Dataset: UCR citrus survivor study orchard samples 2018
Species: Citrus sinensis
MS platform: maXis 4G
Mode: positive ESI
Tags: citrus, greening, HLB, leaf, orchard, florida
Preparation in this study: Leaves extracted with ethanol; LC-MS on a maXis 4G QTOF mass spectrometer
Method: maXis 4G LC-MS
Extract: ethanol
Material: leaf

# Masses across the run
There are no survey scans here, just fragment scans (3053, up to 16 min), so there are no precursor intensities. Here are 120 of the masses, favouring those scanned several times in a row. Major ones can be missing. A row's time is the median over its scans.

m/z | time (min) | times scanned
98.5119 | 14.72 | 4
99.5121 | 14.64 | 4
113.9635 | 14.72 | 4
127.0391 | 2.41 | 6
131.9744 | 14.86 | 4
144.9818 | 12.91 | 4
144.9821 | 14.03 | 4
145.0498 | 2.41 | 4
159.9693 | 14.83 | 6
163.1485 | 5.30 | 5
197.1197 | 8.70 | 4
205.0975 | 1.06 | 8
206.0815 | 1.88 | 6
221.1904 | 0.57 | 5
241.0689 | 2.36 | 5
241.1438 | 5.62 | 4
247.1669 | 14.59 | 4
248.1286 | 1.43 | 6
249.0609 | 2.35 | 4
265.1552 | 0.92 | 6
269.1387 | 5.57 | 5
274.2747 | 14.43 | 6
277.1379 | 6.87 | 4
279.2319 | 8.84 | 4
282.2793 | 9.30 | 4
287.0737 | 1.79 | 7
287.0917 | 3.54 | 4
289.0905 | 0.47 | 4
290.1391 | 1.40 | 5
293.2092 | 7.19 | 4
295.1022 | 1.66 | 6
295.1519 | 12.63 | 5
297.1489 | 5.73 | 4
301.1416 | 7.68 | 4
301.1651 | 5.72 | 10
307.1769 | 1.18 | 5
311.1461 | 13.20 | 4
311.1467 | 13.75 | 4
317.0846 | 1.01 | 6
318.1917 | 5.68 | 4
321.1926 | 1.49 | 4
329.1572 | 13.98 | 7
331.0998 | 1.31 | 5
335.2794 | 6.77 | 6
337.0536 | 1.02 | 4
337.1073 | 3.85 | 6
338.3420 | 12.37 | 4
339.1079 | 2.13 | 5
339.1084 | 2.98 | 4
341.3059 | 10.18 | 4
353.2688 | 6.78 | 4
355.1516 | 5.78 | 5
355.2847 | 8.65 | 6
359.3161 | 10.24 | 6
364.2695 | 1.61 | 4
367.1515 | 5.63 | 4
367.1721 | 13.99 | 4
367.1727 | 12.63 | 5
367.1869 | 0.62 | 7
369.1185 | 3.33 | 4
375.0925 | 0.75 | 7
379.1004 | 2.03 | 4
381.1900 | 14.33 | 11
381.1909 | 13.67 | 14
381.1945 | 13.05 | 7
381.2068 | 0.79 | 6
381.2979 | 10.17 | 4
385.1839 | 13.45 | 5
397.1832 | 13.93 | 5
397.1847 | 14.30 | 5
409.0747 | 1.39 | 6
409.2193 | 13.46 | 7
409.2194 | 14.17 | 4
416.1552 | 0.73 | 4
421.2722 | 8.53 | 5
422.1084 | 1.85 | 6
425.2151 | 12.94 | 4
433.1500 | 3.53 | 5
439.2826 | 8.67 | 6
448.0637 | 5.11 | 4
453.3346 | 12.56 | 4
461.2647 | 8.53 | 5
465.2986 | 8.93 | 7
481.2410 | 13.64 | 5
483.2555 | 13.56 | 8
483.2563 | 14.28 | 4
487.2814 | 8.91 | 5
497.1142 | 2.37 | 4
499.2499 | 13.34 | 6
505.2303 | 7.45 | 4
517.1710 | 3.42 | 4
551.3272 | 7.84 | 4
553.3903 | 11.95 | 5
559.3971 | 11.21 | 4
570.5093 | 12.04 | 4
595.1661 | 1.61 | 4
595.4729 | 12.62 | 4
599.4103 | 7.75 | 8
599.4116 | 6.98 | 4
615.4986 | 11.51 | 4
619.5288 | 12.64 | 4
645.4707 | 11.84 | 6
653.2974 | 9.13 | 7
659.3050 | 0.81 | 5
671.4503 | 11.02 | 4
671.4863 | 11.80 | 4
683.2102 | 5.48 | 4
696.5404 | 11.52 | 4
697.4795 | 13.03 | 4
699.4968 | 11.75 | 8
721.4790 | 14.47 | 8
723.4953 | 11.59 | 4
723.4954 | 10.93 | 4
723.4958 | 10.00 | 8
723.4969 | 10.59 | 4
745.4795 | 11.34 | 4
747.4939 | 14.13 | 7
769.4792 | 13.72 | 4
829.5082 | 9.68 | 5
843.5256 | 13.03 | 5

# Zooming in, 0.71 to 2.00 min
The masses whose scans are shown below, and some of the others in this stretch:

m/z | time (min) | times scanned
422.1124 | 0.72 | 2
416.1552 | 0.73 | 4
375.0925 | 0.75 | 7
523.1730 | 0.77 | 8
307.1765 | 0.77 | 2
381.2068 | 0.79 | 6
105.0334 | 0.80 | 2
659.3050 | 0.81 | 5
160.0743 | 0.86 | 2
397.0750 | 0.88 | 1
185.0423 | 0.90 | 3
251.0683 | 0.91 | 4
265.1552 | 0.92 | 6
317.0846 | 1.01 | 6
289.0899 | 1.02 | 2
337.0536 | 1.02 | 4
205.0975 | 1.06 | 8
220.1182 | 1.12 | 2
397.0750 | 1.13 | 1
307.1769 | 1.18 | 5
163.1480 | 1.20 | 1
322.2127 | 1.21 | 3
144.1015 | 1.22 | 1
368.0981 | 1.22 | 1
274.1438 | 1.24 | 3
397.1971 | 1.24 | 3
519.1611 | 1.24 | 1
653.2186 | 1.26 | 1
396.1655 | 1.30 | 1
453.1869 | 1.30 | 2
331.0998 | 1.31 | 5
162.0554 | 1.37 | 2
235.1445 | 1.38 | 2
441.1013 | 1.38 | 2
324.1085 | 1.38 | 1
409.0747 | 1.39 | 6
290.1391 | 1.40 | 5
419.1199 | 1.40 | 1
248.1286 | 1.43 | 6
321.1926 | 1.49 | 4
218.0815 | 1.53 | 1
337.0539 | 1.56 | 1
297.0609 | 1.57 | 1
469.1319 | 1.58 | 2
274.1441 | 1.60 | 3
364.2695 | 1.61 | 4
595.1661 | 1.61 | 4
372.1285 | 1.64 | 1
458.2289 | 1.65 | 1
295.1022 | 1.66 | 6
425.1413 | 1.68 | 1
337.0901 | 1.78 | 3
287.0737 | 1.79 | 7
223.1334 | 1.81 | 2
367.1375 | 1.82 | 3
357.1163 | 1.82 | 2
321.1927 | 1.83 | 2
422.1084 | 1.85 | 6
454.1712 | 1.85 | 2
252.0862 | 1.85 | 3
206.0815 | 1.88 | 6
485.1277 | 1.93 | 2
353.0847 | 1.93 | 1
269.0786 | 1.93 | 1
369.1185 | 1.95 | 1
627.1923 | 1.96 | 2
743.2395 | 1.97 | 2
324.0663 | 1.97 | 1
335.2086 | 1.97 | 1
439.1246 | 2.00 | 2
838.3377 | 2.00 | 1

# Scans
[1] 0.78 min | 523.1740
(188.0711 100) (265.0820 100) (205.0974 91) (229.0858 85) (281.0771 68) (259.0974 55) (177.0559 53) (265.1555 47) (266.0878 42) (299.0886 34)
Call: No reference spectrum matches. No formula scored well.

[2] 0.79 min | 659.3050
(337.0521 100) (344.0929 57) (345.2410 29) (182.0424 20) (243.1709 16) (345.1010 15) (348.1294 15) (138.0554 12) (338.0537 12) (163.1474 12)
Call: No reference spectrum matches. No formula scored well. Fragments with one fitting formula: 163.1474 C12H19+, 138.0554 C7H8NO2+.

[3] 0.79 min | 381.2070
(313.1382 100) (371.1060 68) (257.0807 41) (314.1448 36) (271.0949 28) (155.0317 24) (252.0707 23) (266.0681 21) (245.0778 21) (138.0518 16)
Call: Best ion formula, uncertain: C24H29O4+. This scan alone may not settle the call. Much of the strong signal is not assigned to this ion.

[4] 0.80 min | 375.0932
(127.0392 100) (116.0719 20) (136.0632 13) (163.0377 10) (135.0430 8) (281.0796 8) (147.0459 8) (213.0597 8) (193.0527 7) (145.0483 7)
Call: Best ion formula, uncertain: C15H19O11+. This scan alone may not settle the call.

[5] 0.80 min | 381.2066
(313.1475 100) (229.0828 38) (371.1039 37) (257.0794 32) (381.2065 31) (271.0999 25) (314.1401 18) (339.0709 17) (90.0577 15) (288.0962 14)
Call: Best ion formula, uncertain: C24H29O4+. This scan alone may not settle the call. Much of the strong signal is not assigned to this ion.

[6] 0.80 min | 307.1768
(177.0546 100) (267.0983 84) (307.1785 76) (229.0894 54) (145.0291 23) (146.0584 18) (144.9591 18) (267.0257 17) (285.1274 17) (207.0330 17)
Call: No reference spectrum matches. No formula scored well.

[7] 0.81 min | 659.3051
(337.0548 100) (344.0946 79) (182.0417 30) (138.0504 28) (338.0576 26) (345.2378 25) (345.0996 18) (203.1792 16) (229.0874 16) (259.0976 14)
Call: Best ion formula, uncertain: C33H48NaO12+. This scan alone may not settle the call.

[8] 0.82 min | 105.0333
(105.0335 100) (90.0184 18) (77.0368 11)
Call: Composition C7H5O+; not identified further. This scan alone may not settle the call.

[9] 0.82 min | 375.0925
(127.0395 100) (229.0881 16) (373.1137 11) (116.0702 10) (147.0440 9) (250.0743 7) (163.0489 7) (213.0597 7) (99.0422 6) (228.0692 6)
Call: Best ion formula, uncertain: C15H19O11+. This scan alone may not settle the call.

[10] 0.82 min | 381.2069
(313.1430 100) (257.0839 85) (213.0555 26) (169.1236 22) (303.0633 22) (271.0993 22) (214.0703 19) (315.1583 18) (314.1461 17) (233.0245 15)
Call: Best ion formula, uncertain: C24H29O4+. This scan alone may not settle the call. Much of the strong signal is not assigned to this ion.

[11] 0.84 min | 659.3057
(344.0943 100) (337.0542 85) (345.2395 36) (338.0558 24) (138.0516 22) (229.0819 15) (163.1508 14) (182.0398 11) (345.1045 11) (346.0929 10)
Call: Best ion formula, uncertain: C33H48NaO12+. This scan alone may not settle the call.

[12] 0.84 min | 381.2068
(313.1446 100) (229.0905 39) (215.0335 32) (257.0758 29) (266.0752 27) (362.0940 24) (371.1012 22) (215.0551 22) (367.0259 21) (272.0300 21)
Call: Best ion formula, uncertain: C24H29O4+. This scan alone may not settle the call. Much of the strong signal is not assigned to this ion.

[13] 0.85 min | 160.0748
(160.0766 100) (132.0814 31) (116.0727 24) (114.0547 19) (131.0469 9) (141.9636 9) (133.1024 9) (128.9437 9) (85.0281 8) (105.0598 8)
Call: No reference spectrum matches. No formula scored well.

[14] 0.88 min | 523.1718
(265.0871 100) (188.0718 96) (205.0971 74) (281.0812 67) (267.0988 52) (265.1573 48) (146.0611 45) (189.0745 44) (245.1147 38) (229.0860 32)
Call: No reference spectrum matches. No formula scored well.

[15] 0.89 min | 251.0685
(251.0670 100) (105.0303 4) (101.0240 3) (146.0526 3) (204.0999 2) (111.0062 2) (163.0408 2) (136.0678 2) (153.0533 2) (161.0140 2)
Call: Composition C14H12NaO3+; not identified further. Another ion of the same compound would help confirm this.

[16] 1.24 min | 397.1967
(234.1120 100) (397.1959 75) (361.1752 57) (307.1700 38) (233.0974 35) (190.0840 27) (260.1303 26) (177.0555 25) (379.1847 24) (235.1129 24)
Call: Best ion formula, uncertain: C19H29N2O7+.

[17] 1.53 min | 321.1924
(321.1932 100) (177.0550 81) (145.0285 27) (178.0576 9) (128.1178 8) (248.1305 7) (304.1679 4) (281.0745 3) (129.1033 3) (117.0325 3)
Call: Likely formula C16H24N4O3 ([M+H]+, ion C16H25N4O3+). Likely class: Cinnamic acids and derivatives.
Structure candidates for C16H24N4O3 [M+H]+, most likely first: CN=C(N)NCCCCNC(=O)C=Cc1ccc(O)c(OC)c1 (in silico): 20%; something else: 80%

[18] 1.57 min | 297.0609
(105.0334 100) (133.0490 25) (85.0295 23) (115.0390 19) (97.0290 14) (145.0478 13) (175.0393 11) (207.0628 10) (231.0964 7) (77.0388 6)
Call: Likely formula C13H12O8 ([M+H]+, ion C13H13O8+).

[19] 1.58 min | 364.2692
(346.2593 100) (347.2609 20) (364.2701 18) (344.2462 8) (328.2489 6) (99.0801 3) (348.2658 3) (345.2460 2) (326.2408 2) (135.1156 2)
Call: Likely formula C18H37NO6 ([M+H]+, ion C18H38NO6+).
Structure candidates for C18H37NO6 [M+H]+, most likely first: OCCCC(O)CCCCCCCCC(O)C1NC(CO)C(O)C1O: 11%; OCCCC(O)C(O)CCCCCCCCC1NC(CO)C(O)C1O: 4%; OCCCCC(O)CCCCCCCC(O)C1NC(CO)C(O)C1O (in silico): 4%; something else: 81%

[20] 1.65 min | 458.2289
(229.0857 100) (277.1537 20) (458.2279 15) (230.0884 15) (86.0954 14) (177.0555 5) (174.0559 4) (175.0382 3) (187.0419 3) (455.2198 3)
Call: Best ion formula, uncertain: C24H32N3O6+.

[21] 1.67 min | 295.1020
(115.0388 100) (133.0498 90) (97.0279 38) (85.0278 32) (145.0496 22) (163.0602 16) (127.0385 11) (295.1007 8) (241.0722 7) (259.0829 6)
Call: Composition C11H19O9+; not identified further.

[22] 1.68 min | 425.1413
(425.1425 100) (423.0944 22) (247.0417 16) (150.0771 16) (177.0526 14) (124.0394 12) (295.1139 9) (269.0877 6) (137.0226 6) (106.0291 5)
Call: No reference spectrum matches. No formula scored well. Fragments with one fitting formula: 150.0771 C6H8N5+, 124.0394 C6H6NO2+.

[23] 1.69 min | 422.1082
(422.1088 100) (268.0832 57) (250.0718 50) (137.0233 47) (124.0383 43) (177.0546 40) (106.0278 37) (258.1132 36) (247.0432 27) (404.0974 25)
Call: Likely formula C19H19NO10 ([M+H]+, ion C19H20NO10+). This scan alone may not settle the call.

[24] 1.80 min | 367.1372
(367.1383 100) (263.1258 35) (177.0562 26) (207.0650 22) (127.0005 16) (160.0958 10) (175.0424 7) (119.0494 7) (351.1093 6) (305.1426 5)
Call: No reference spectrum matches. No formula scored well.

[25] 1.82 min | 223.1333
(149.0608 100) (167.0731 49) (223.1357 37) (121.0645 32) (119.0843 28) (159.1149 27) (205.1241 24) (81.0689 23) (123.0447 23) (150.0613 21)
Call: Best ion formula, uncertain: C13H19O3+.

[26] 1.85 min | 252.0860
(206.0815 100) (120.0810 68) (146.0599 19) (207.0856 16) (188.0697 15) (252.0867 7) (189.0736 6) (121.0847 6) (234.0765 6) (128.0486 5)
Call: Likely n-carboxyacetyl-d-phenylalanine, O=C(O)CC(=O)NC(Cc1ccccc1)C(=O)O (C12H13NO5, [M+H]+). Likely class: Carboxylic acids and derivatives.
Structure candidates for C12H13NO5 [M+H]+, most likely first: n-carboxyacetyl-d-phenylalanine, O=C(O)CC(=O)NC(Cc1ccccc1)C(=O)O: 74%; something else: 26%

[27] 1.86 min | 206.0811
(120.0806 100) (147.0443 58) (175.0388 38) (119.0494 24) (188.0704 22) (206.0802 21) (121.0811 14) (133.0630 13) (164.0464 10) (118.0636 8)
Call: Composition C11H12NO3+; not identified further. May be an in-source fragment.

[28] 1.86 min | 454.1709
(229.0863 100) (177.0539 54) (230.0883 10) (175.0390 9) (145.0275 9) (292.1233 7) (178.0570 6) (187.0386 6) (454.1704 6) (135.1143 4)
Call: Best ion formula, uncertain: C21H28NO10+.

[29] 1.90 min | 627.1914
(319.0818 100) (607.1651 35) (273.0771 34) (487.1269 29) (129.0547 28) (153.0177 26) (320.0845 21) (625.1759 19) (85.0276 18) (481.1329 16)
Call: Likely formula C28H34O16 ([M+H]+, ion C28H35O16+). Likely class: Flavonoids.
Structure candidates for C28H34O16 [M+H]+, most likely first: COc1cc(C2Oc3cc(O)cc(O)c3C(=O)C2OC2OC(COC3OC(C)C(O)C(O)C3O)C(O)C(O)C2O)ccc1O: 20%; COc1ccc(C2Oc3cc(OC4OC(CO)C(O)C(O)C4OC4OC(C)C(O)C(O)C4O)cc(O)c3C(=O)C2O)cc1O: 9%; something else: 71%

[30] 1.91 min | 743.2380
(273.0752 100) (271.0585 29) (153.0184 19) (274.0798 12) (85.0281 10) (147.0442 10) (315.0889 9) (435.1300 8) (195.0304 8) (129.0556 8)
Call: Likely formula C33H42O19 ([M+H]+, ion C33H43O19+). Likely class: Flavonoids.

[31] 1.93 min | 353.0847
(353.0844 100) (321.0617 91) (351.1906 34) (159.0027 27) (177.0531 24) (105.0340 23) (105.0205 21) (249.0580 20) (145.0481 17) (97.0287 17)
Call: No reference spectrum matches. No formula scored well. Precursor loses C6H8O6 to 177.0531. Fragments with one fitting formula: 97.0287 C5H5O2+.

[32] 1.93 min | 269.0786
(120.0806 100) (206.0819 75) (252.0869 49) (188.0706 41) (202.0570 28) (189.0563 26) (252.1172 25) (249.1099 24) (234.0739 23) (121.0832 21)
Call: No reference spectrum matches. No formula scored well. Fragments with one fitting formula: 120.0806 C8H10N+.

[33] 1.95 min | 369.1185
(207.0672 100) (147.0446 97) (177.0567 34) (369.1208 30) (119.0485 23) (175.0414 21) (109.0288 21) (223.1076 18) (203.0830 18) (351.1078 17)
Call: Likely formula C17H20O9 ([M+H]+, ion C17H21O9+).

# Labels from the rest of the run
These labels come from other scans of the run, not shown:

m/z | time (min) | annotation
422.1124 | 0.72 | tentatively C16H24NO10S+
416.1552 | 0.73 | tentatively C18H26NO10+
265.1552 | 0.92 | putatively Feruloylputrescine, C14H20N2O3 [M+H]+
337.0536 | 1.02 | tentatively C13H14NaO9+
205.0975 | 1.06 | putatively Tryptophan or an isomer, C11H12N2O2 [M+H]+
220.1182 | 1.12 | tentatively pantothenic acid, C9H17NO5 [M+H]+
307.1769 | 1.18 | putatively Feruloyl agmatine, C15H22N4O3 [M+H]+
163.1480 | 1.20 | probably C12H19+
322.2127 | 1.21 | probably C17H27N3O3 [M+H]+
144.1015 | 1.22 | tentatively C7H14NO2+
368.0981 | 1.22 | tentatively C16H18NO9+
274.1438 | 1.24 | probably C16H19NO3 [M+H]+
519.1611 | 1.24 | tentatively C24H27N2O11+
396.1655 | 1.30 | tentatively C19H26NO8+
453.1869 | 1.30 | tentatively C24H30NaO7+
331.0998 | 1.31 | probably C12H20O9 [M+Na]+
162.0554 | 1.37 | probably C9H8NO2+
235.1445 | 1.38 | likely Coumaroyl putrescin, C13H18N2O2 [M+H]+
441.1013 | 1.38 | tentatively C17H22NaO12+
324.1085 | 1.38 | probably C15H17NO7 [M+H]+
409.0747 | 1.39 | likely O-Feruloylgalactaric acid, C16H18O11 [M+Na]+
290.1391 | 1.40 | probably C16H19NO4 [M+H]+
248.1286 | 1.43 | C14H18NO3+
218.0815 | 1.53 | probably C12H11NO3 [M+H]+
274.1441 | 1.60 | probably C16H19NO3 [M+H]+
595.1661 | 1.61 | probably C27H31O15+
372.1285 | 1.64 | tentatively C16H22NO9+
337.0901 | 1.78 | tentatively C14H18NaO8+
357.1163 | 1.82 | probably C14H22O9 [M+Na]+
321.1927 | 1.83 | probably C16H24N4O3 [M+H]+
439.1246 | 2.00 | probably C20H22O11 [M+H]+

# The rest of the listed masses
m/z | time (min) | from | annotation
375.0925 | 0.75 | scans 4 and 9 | tentatively C15H19O11+
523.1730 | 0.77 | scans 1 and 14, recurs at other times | unassigned (perhaps background, or a peak's tail)
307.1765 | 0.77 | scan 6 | unassigned
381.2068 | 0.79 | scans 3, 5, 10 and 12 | tentatively C24H29O4+ (the spectrum may be mixed)
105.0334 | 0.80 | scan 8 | probably C7H5O+
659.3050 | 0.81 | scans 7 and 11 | tentatively C33H48NaO12+
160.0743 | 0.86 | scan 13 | unassigned
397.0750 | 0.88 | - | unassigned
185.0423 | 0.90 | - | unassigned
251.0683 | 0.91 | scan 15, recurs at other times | probably C14H12NaO3+ (perhaps background, or a peak's tail)
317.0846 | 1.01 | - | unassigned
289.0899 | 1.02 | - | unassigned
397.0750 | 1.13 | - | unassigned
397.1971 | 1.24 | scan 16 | tentatively C19H29N2O7+
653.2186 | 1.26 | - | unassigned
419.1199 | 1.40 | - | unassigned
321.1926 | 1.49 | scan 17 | probably C16H24N4O3 [M+H]+
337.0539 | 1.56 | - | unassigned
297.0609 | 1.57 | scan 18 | probably C13H12O8 [M+H]+
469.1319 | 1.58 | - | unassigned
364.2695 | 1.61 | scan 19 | probably C18H37NO6 [M+H]+
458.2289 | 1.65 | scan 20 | tentatively C24H32N3O6+
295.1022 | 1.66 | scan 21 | C11H19O9+
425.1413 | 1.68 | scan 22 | unassigned
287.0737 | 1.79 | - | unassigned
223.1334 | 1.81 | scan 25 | tentatively C13H19O3+
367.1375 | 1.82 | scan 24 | unassigned
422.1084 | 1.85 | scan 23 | probably C19H19NO10 [M+H]+
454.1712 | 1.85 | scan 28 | tentatively C21H28NO10+
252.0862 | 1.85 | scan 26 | likely n-carboxyacetyl-d-phenylalanine, C12H13NO5 [M+H]+
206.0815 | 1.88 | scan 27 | C11H12NO3+
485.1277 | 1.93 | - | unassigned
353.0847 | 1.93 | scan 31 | unassigned
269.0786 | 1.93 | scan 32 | unassigned
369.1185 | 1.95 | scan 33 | probably C17H20O9 [M+H]+
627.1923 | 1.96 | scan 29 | probably C28H34O16 [M+H]+
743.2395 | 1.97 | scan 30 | probably C33H42O19 [M+H]+
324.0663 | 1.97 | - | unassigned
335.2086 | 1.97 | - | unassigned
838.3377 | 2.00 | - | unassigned